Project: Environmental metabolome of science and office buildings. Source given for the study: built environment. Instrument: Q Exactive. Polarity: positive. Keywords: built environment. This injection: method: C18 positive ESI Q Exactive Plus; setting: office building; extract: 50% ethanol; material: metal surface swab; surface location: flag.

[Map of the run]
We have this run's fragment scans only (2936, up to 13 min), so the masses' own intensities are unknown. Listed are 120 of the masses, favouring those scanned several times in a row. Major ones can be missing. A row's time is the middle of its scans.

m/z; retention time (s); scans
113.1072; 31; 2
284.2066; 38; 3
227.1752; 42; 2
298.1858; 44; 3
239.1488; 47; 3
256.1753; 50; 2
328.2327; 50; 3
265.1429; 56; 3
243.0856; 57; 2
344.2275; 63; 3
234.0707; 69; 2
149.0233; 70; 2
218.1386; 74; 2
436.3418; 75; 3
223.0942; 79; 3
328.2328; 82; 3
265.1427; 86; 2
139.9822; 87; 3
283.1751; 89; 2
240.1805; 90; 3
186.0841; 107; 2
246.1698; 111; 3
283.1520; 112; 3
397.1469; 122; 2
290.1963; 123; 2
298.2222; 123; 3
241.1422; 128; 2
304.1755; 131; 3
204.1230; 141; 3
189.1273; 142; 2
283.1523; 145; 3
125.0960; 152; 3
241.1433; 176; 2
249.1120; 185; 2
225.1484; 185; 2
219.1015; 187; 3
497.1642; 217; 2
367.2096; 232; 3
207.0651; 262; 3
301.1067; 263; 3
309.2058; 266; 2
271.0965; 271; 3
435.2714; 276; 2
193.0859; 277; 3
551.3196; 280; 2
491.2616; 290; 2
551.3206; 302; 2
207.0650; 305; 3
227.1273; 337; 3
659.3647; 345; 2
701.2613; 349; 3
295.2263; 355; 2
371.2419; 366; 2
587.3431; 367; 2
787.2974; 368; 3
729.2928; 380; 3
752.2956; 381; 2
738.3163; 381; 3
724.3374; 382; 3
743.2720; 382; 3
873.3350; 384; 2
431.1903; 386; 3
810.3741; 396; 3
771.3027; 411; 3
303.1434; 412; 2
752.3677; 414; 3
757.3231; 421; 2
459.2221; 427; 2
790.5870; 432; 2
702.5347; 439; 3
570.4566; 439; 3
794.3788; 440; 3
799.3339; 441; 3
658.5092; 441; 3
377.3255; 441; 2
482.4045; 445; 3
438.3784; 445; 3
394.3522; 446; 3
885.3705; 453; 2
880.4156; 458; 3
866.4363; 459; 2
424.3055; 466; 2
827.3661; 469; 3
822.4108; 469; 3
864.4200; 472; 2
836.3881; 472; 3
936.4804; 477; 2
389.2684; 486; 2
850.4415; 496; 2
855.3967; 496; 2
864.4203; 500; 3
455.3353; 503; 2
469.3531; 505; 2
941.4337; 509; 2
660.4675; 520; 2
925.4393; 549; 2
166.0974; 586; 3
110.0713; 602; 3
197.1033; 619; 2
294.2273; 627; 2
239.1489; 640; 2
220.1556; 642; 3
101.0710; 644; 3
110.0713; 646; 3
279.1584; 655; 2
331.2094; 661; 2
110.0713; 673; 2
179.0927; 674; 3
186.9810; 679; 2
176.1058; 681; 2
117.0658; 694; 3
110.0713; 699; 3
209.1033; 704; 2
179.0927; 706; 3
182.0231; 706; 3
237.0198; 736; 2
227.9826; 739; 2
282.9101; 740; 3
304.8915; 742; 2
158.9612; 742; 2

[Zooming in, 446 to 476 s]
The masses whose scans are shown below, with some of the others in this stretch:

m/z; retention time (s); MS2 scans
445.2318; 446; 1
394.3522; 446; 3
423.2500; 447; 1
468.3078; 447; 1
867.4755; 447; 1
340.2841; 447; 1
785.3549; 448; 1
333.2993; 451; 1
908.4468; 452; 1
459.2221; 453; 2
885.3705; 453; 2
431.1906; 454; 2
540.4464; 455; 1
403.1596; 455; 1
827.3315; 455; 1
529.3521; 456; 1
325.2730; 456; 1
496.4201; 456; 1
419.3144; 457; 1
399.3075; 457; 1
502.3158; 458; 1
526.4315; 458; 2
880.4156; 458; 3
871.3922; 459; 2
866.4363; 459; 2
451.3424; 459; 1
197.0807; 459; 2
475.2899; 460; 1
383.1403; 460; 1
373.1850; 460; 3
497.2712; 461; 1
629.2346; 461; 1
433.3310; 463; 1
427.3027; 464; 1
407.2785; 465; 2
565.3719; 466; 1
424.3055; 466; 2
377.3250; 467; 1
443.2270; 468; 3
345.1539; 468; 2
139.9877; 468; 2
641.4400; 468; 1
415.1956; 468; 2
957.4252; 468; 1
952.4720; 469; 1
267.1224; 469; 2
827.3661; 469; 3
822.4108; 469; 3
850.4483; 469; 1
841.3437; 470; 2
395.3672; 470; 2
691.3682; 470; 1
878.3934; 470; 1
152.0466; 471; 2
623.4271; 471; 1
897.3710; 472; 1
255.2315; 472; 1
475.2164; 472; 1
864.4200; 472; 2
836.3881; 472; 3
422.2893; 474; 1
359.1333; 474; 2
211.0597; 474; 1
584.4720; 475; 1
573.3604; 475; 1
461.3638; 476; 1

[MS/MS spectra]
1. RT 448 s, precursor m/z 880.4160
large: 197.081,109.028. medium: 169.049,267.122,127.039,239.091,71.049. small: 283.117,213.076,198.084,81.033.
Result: C40H66NO20+; most likely C40H62O20 as [M+NH4]+. No structure assigned.
Assigned peaks: 283.117 = C14H19O6+ | 267.122 = C14H19O5+ | 239.091 = C12H15O5+ | 213.076 = C10H13O5+ | 197.081 = C10H13O4+ | 169.049 = C8H9O4+ | 127.039 = C6H7O3+ | 109.028 = C6H5O2+ | 81.033 = C5H5O+ | 71.049 = C4H7O+

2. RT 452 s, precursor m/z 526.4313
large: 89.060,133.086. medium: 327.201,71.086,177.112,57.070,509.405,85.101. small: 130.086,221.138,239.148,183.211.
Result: Tentatively CCCCCCCCCCCCCOCCOCCOCCOCCOCCOCCOCCO or a related isomer (C27H56O8, [M+NH4]+). Likely class: Organooxygen compounds.
Assigned peaks: 509.405 = C27H57O8+ loss of NH3 | 327.201 = C14H31O8+ | 239.148 = C10H23O6+ | 183.211 = C13H27+ | 85.101 = C6H13+ | 71.086 = C5H11+ | 57.070 = C4H9+

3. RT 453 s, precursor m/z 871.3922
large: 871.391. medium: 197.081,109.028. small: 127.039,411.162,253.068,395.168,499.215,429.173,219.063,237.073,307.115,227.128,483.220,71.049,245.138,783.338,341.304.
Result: C40H64NaO19+; most likely C40H64O19 as [M+Na]+. No structure assigned. Likely class: Organooxygen compounds.
Assigned peaks: 871.391 = C40H64NaO19+ (precursor) | 499.215 = C22H36NaO11+ | 483.220 = C22H36NaO10+ | 429.173 = C18H30NaO10+ | 411.162 = C18H28NaO9+ | 395.168 = C18H28NaO8+ | 341.304 = C21H41O3+ | 307.115 = C14H20NaO6+ | 253.068 = C10H14NaO6+ | 245.138 = C12H21O5+ | 237.073 = C10H14NaO5+ | 227.128 = C12H19O4+ | 219.063 = C10H12NaO4+ | 197.081 = C10H13O4+ | 127.039 = C6H7O3+ | 109.028 = C6H5O2+ | 71.049 = C4H7O+

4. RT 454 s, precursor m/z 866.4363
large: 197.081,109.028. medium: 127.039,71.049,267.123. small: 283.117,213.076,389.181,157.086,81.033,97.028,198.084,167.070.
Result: Appears at about the same time as scan 3, and together they fit one molecule, C40H64O19, as [M+Na]+ there and [M+NH4]+ here. The ion is then C40H68NO19+.
Assigned peaks: 389.181 = C18H29O9+ | 283.117 = C14H19O6+ | 267.123 = C14H19O5+ | 213.076 = C10H13O5+ | 197.081 = C10H13O4+ | 167.070 = C9H11O3+ | 157.086 = C8H13O3+ | 127.039 = C6H7O3+ | 109.028 = C6H5O2+ | 97.028 = C5H5O2+ | 81.033 = C5H5O+ | 71.049 = C4H7O+

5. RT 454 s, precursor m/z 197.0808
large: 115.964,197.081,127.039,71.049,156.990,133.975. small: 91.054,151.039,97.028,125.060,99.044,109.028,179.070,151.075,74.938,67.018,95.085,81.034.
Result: The ion is C10H13O4+. May be an in-source fragment.

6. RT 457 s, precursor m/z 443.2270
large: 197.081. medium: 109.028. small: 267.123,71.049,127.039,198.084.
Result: By mass alone: 127.039 C6H7O3+, 109.028 C6H5O2+, 71.049 C4H7O+. No confident formula. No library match.

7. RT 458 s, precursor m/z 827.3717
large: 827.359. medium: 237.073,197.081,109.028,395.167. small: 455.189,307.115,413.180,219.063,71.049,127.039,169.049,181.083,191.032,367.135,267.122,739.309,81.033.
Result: By mass alone: 169.049 C8H9O4+, 127.039 C6H7O3+, 109.028 C6H5O2+, 81.033 C5H5O+, 71.049 C4H7O+. No confident formula. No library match.

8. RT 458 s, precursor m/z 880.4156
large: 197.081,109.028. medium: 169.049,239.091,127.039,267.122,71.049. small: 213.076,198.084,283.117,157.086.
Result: C40H66NO20+; most likely C40H62O20 as [M+NH4]+. No structure assigned.
Assigned peaks: 283.117 = C14H19O6+ | 267.122 = C14H19O5+ | 239.091 = C12H15O5+ | 213.076 = C10H13O5+ | 197.081 = C10H13O4+ | 169.049 = C8H9O4+ | 157.086 = C8H13O3+ | 127.039 = C6H7O3+ | 109.028 = C6H5O2+ | 71.049 = C4H7O+

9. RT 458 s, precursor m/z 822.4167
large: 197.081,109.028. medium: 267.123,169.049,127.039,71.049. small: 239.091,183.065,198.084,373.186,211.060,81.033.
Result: By mass alone: 169.049 C8H9O4+, 127.039 C6H7O3+, 109.028 C6H5O2+, 81.033 C5H5O+, 71.049 C4H7O+. No confident formula. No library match.

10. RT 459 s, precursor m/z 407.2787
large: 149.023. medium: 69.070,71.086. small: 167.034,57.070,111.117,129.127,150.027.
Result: C24H39O5+; most likely C24H38O5 as [M+H]+. No structure assigned.
Assigned peaks: 167.034 = C8H7O4+ | 149.023 = C8H5O3+ | 129.127 = C8H17O+ | 111.117 = C8H15+ | 71.086 = C5H11+ | 69.070 = C5H9+ | 57.070 = C4H9+

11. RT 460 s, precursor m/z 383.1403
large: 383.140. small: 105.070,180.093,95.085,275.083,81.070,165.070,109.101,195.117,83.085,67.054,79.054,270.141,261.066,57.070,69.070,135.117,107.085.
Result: C22H24O4P+; most likely C22H23O4P as [M+H]+. No structure assigned. Likely class: Organic phosphoric acids and derivatives.
Assigned peaks: 383.140 = C22H24O4P+ (precursor) | 275.083 = C15H16O3P+ | 270.141 = C21H18+• | 195.117 = C15H15+ | 180.093 = C14H12+• | 165.070 = C13H9+ | 135.117 = C10H15+ | 109.101 = C8H13+ | 107.085 = C8H11+ | 105.070 = C8H9+ | 95.085 = C7H11+ | 83.085 = C6H11+ | 81.070 = C6H9+ | 79.054 = C6H7+ | 69.070 = C5H9+ | 67.054 = C5H7+ | 57.070 = C4H9+
Candidates for C22H23O4P [M+H]+, with the chance of each: (2,6-dimethylphenyl) bis(2-methylphenyl) phosphate, Cc1ccccc1OP(=O)(Oc1ccccc1C)Oc1c(C)cccc1C: 9% | Cc1ccccc1OP(=O)(Oc1ccccc1C)Oc1cccc(C)c1C (in silico): 3% | none of these: 88%

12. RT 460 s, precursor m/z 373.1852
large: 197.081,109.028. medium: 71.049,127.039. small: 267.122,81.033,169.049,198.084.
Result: Ion formula probably C18H29O8+.
Assigned peaks: 267.122 = C14H19O5+ | 197.081 = C10H13O4+ | 169.049 = C8H9O4+ | 127.039 = C6H7O3+ | 109.028 = C6H5O2+ | 81.033 = C5H5O+ | 71.049 = C4H7O+

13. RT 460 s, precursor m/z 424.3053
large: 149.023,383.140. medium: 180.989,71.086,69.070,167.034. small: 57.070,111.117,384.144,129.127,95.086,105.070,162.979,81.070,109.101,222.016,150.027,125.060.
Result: Elutes with scan 10, and the two masses fit one molecule, C24H38O5, as [M+H]+ there and [M+NH4]+ here. The ion is then C24H42NO5+.
Assigned peaks: 167.034 = C8H7O4+ | 149.023 = C8H5O3+ | 129.127 = C8H17O+ | 125.060 = C7H9O2+ | 111.117 = C8H15+ | 109.101 = C8H13+ | 105.070 = C8H9+ | 95.086 = C7H11+ | 81.070 = C6H9+ | 71.086 = C5H11+ | 69.070 = C5H9+ | 57.070 = C4H9+

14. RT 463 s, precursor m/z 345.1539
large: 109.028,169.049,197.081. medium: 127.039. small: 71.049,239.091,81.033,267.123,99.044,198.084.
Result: Ion formula probably C16H25O8+.
Assigned peaks: 267.123 = C14H19O5+ loss of C2H6O3 | 239.091 = C12H15O5+ | 197.081 = C10H13O4+ | 169.049 = C8H9O4+ | 127.039 = C6H7O3+ | 109.028 = C6H5O2+ | 99.044 = C5H7O2+ | 81.033 = C5H5O+ | 71.049 = C4H7O+

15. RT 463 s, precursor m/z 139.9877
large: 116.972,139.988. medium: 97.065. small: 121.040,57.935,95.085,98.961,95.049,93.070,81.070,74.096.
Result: Likely inorganic or metal-containing ion. This scan alone may not settle the call.

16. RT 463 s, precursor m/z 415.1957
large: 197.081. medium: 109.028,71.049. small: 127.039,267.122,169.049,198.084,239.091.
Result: Ion formula probably C20H31O9+.
Assigned peaks: 267.122 = C14H19O5+ | 239.091 = C12H15O5+ | 197.081 = C10H13O4+ | 169.049 = C8H9O4+ | 127.039 = C6H7O3+ | 109.028 = C6H5O2+ | 71.049 = C4H7O+

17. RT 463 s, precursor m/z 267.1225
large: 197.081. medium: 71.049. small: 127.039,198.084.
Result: The ion is C14H19O5+.
Assigned peaks: 197.081 = C10H13O4+ loss of C4H6O | 127.039 = C6H7O3+ | 71.049 = C4H7O+

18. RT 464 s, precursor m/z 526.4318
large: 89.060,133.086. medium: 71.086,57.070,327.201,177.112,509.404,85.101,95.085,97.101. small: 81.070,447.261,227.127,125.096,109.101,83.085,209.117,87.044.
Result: C27H60NO8+; most likely C27H56O8 as [M+NH4]+. No structure assigned. Likely class: Organooxygen compounds.
Assigned peaks: 509.404 = C27H57O8+ loss of NH3 | 327.201 = C14H31O8+ | 227.127 = C12H19O4+ | 209.117 = C12H17O3+ | 125.096 = C8H13O+ | 109.101 = C8H13+ | 97.101 = C7H13+ | 95.085 = C7H11+ | 87.044 = C4H7O2+ | 85.101 = C6H13+ | 83.085 = C6H11+ | 81.070 = C6H9+ | 71.086 = C5H11+ | 57.070 = C4H9+

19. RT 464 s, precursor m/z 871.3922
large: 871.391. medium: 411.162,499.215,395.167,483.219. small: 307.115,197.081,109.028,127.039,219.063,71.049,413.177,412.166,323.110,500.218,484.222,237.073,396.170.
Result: C40H64NaO19+; most likely C40H64O19 as [M+Na]+. No structure assigned. Likely class: Organooxygen compounds.
Assigned peaks: 871.391 = C40H64NaO19+ (precursor) | 499.215 = C22H36NaO11+ | 483.219 = C22H36NaO10+ | 413.177 = C18H30NaO9+ | 411.162 = C18H28NaO9+ | 395.167 = C18H28NaO8+ | 323.110 = C14H20NaO7+ | 307.115 = C14H20NaO6+ | 237.073 = C10H14NaO5+ | 219.063 = C10H12NaO4+ | 197.081 = C10H13O4+ | 127.039 = C6H7O3+ | 109.028 = C6H5O2+ | 71.049 = C4H7O+

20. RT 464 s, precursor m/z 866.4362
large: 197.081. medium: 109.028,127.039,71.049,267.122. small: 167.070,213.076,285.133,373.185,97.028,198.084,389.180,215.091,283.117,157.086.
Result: Comes out with scan 3, and together they fit one molecule, C40H64O19, as [M+Na]+ there and [M+NH4]+ here. So this ion is probably C40H68NO19+.
Assigned peaks: 389.180 = C18H29O9+ | 373.185 = C18H29O8+ | 285.133 = C14H21O6+ | 283.117 = C14H19O6+ | 267.122 = C14H19O5+ | 215.091 = C10H15O5+ | 213.076 = C10H13O5+ | 197.081 = C10H13O4+ | 167.070 = C9H11O3+ | 157.086 = C8H13O3+ | 127.039 = C6H7O3+ | 109.028 = C6H5O2+ | 97.028 = C5H5O2+ | 71.049 = C4H7O+

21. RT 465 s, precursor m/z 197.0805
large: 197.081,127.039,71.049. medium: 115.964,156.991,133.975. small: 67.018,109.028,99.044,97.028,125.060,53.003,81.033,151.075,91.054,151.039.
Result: The ion is C10H13O4+. May be an in-source fragment.
Assigned peaks: 197.081 = C10H13O4+ (precursor) | 151.075 = C9H11O2+ loss of CH2O2 | 151.039 = C8H7O3+ loss of C2H6O | 127.039 = C6H7O3+ loss of C4H6O | 125.060 = C7H9O2+ loss of C3H4O2 | 109.028 = C6H5O2+ loss of C4H8O2 | 99.044 = C5H7O2+ loss of C5H6O2 | 97.028 = C5H5O2+ | 91.054 = C7H7+ | 81.033 = C5H5O+ | 71.049 = C4H7O+ | 67.018 = C4H3O+ | 53.003 = C3HO+

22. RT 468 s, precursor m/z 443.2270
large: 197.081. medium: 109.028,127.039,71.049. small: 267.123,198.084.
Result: Formula candidates: C22H35O9+, score 0.69. Top candidate: [M+H]+ of C22H34O9. Under C22H35O9+: fragments: 267.123 C14H19O5+, 197.081 C10H13O4+, 127.039 C6H7O3+, 109.028 C6H5O2+, 71.049 C4H7O+. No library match.

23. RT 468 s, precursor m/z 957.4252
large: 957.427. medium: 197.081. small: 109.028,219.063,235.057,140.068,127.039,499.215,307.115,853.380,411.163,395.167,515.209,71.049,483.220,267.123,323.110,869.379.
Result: By mass alone: 127.039 C6H7O3+, 109.028 C6H5O2+, 71.049 C4H7O+. No confident formula. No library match.

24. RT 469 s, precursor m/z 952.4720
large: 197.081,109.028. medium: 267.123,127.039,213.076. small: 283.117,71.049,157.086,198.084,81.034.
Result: By mass alone: 157.086 C8H13O3+, 127.039 C6H7O3+, 109.028 C6H5O2+, 71.049 C4H7O+. No confident formula. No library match.

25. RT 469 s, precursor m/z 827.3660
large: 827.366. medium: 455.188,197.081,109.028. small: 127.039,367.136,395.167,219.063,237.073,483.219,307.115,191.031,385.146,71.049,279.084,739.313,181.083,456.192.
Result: C38H60NaO18+; most likely C38H60O18 as [M+Na]+. No structure assigned. This scan alone may not settle the call.
Assigned peaks: 827.366 = C38H60NaO18+ (precursor) | 739.313 = C34H52NaO16+ loss of C4H8O2 | 483.219 = C22H36NaO10+ | 455.188 = C20H32NaO10+ | 395.167 = C18H28NaO8+ | 385.146 = C16H26NaO9+ | 367.136 = C16H24NaO8+ | 307.115 = C14H20NaO6+ | 279.084 = C12H16NaO6+ | 237.073 = C10H14NaO5+ | 219.063 = C10H12NaO4+ | 197.081 = C10H13O4+ | 191.031 = C8H8NaO4+ | 181.083 = C8H14NaO3+ | 127.039 = C6H7O3+ | 109.028 = C6H5O2+ | 71.049 = C4H7O+

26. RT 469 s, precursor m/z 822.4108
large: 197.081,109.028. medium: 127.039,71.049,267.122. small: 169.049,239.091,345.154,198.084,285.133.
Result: Comes out with scan 25, and the two masses fit one molecule, C38H60O18, as [M+Na]+ there and [M+NH4]+ here. That would make the ion C38H64NO18+.
Assigned peaks: 345.154 = C16H25O8+ | 285.133 = C14H21O6+ | 267.122 = C14H19O5+ | 239.091 = C12H15O5+ | 197.081 = C10H13O4+ | 169.049 = C8H9O4+ | 127.039 = C6H7O3+ | 109.028 = C6H5O2+ | 71.049 = C4H7O+

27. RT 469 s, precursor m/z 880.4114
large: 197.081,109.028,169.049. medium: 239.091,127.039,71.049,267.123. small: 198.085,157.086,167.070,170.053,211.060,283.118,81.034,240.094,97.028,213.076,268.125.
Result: By mass alone: 169.049 C8H9O4+, 167.070 C9H11O3+, 157.086 C8H13O3+, 127.039 C6H7O3+, 109.028 C6H5O2+, 71.049 C4H7O+. No confident formula. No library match.

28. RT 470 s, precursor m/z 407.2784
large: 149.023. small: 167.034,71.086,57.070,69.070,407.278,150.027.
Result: C24H39O5+; most likely C24H38O5 as [M+H]+. No structure assigned.
Assigned peaks: 407.278 = C24H39O5+ (precursor) | 167.034 = C8H7O4+ | 149.023 = C8H5O3+ | 71.086 = C5H11+ | 69.070 = C5H9+ | 57.070 = C4H9+

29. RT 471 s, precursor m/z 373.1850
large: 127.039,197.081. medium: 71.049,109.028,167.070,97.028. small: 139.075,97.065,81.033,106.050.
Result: Ion formula probably C18H29O8+.
Assigned peaks: 197.081 = C10H13O4+ | 167.070 = C9H11O3+ | 139.075 = C8H11O2+ | 127.039 = C6H7O3+ | 109.028 = C6H5O2+ | 97.065 = C6H9O+ | 97.028 = C5H5O2+ | 81.033 = C5H5O+ | 71.049 = C4H7O+

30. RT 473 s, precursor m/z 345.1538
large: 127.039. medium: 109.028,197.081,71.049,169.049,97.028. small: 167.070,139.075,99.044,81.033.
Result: Ion formula probably C16H25O8+.
Assigned peaks: 197.081 = C10H13O4+ | 169.049 = C8H9O4+ | 167.070 = C9H11O3+ | 139.075 = C8H11O2+ | 127.039 = C6H7O3+ | 109.028 = C6H5O2+ | 99.044 = C5H7O2+ | 97.028 = C5H5O2+ | 81.033 = C5H5O+ | 71.049 = C4H7O+

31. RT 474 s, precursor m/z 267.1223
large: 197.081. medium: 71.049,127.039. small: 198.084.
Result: C14H19O5+; most likely C14H18O5 as [M+H]+. No structure assigned.
Assigned peaks: 197.081 = C10H13O4+ loss of C4H6O | 127.039 = C6H7O3+ | 71.049 = C4H7O+

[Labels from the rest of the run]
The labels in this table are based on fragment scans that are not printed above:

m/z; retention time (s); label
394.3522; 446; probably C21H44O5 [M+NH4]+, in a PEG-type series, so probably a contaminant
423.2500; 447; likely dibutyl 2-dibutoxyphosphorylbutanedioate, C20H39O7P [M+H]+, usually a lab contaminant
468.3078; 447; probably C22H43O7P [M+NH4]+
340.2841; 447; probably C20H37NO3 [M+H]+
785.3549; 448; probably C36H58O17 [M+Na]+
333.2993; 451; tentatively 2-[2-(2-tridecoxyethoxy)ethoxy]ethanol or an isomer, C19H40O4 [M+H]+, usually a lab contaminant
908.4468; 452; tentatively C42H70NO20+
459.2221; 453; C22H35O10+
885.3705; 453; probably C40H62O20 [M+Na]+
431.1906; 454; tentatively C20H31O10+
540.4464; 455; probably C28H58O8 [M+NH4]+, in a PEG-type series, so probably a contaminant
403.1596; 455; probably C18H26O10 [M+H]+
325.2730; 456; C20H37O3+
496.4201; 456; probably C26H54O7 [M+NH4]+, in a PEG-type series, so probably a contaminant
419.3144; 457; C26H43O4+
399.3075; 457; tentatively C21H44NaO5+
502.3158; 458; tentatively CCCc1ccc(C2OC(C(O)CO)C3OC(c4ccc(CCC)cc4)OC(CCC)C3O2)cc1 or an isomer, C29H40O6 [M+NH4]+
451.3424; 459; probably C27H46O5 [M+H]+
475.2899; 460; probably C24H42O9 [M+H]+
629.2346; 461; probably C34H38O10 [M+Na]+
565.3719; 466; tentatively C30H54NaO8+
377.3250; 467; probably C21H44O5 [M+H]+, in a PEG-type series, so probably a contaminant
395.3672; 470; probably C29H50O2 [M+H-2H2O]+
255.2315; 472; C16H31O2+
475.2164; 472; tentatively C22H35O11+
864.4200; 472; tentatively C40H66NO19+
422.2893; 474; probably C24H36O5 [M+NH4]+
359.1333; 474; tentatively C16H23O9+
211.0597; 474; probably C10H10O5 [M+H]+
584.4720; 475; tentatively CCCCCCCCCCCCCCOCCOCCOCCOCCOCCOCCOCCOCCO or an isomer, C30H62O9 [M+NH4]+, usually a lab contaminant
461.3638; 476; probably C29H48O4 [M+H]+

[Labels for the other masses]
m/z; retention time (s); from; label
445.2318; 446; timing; probably [M+Na]+ of the molecule that gives 423.2500 (likely dibutyl 2-dibutoxyphosphorylbutanedioate), usually a lab contaminant
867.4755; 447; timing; probably [2M+Na]+ of the molecule that gives 423.2500 (likely dibutyl 2-dibutoxyphosphorylbutanedioate), usually a lab contaminant
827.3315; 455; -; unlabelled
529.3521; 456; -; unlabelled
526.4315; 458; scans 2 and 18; tentatively CCCCCCCCCCCCCOCCOCCOCCOCCOCCOCCOCCO or an isomer, C27H56O8 [M+NH4]+, usually a lab contaminant
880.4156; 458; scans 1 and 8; probably C40H62O20 [M+NH4]+
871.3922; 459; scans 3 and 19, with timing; probably [M+Na]+ of the molecule that gives 866.4363 (C40H64O19)
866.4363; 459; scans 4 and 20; probably C40H64O19 [M+NH4]+
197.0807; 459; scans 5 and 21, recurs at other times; probably C10H13O4+ (perhaps background, or a peak's tail)
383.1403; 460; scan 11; probably C22H23O4P [M+H]+
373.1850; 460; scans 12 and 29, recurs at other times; tentatively C18H29O8+ (perhaps background, or a peak's tail)
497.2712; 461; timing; probably [M+Na]+ of the molecule that gives 475.2899 (C24H42O9)
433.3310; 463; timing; probably [M+H-H2O]+ of the molecule that gives 451.3424 (C27H46O5)
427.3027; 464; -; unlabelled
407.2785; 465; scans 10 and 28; probably C24H38O5 [M+H]+
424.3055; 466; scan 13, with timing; probably [M+NH4]+ of the molecule that gives 407.2785 (C24H38O5)
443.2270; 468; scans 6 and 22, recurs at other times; unlabelled (perhaps background, or a peak's tail)
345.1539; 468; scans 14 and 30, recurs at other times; tentatively C16H25O8+ (perhaps background, or a peak's tail)
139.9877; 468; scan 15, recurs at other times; probably an inorganic or metal-containing ion (perhaps background, or a peak's tail)
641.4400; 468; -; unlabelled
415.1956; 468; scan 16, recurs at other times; tentatively C20H31O9+ (perhaps background, or a peak's tail)
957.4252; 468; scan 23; unlabelled
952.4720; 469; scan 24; unlabelled
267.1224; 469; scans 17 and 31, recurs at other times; probably C14H18O5 [M+H]+ (perhaps background, or a peak's tail)
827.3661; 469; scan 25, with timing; probably [M+Na]+ of the molecule that gives 822.4108 (C38H60O18)
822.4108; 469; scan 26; probably C38H60O18 [M+NH4]+
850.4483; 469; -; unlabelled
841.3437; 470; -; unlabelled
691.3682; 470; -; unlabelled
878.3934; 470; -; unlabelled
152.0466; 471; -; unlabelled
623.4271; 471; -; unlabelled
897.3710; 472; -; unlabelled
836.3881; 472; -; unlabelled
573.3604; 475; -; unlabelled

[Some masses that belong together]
- At 447 s, 3 masses probably come from one molecule, likely dibutyl 2-dibutoxyphosphorylbutanedioate (C20H39O7P), usually a lab contaminant: 423.2500 [M+H]+, 445.2318 [M+Na]+ and 867.4755 [2M+Na]+.
- At 459 s, 2 masses probably come from one molecule, C40H64O19: 866.4363 [M+NH4]+ and 871.3922 [M+Na]+.
- At 459 s, 2 masses probably come from one molecule, C27H46O5: 451.3424 [M+H]+ and 433.3310 [M+H-H2O]+.
- At 460 s, 2 masses probably come from one molecule, C24H42O9: 475.2899 [M+H]+ and 497.2712 [M+Na]+.
- At 465 s, 2 masses probably come from one molecule, C24H38O5: 407.2785 [M+H]+ and 424.3055 [M+NH4]+.
- At 469 s, 2 masses probably come from one molecule, C38H60O18: 822.4108 [M+NH4]+ and 827.3661 [M+Na]+.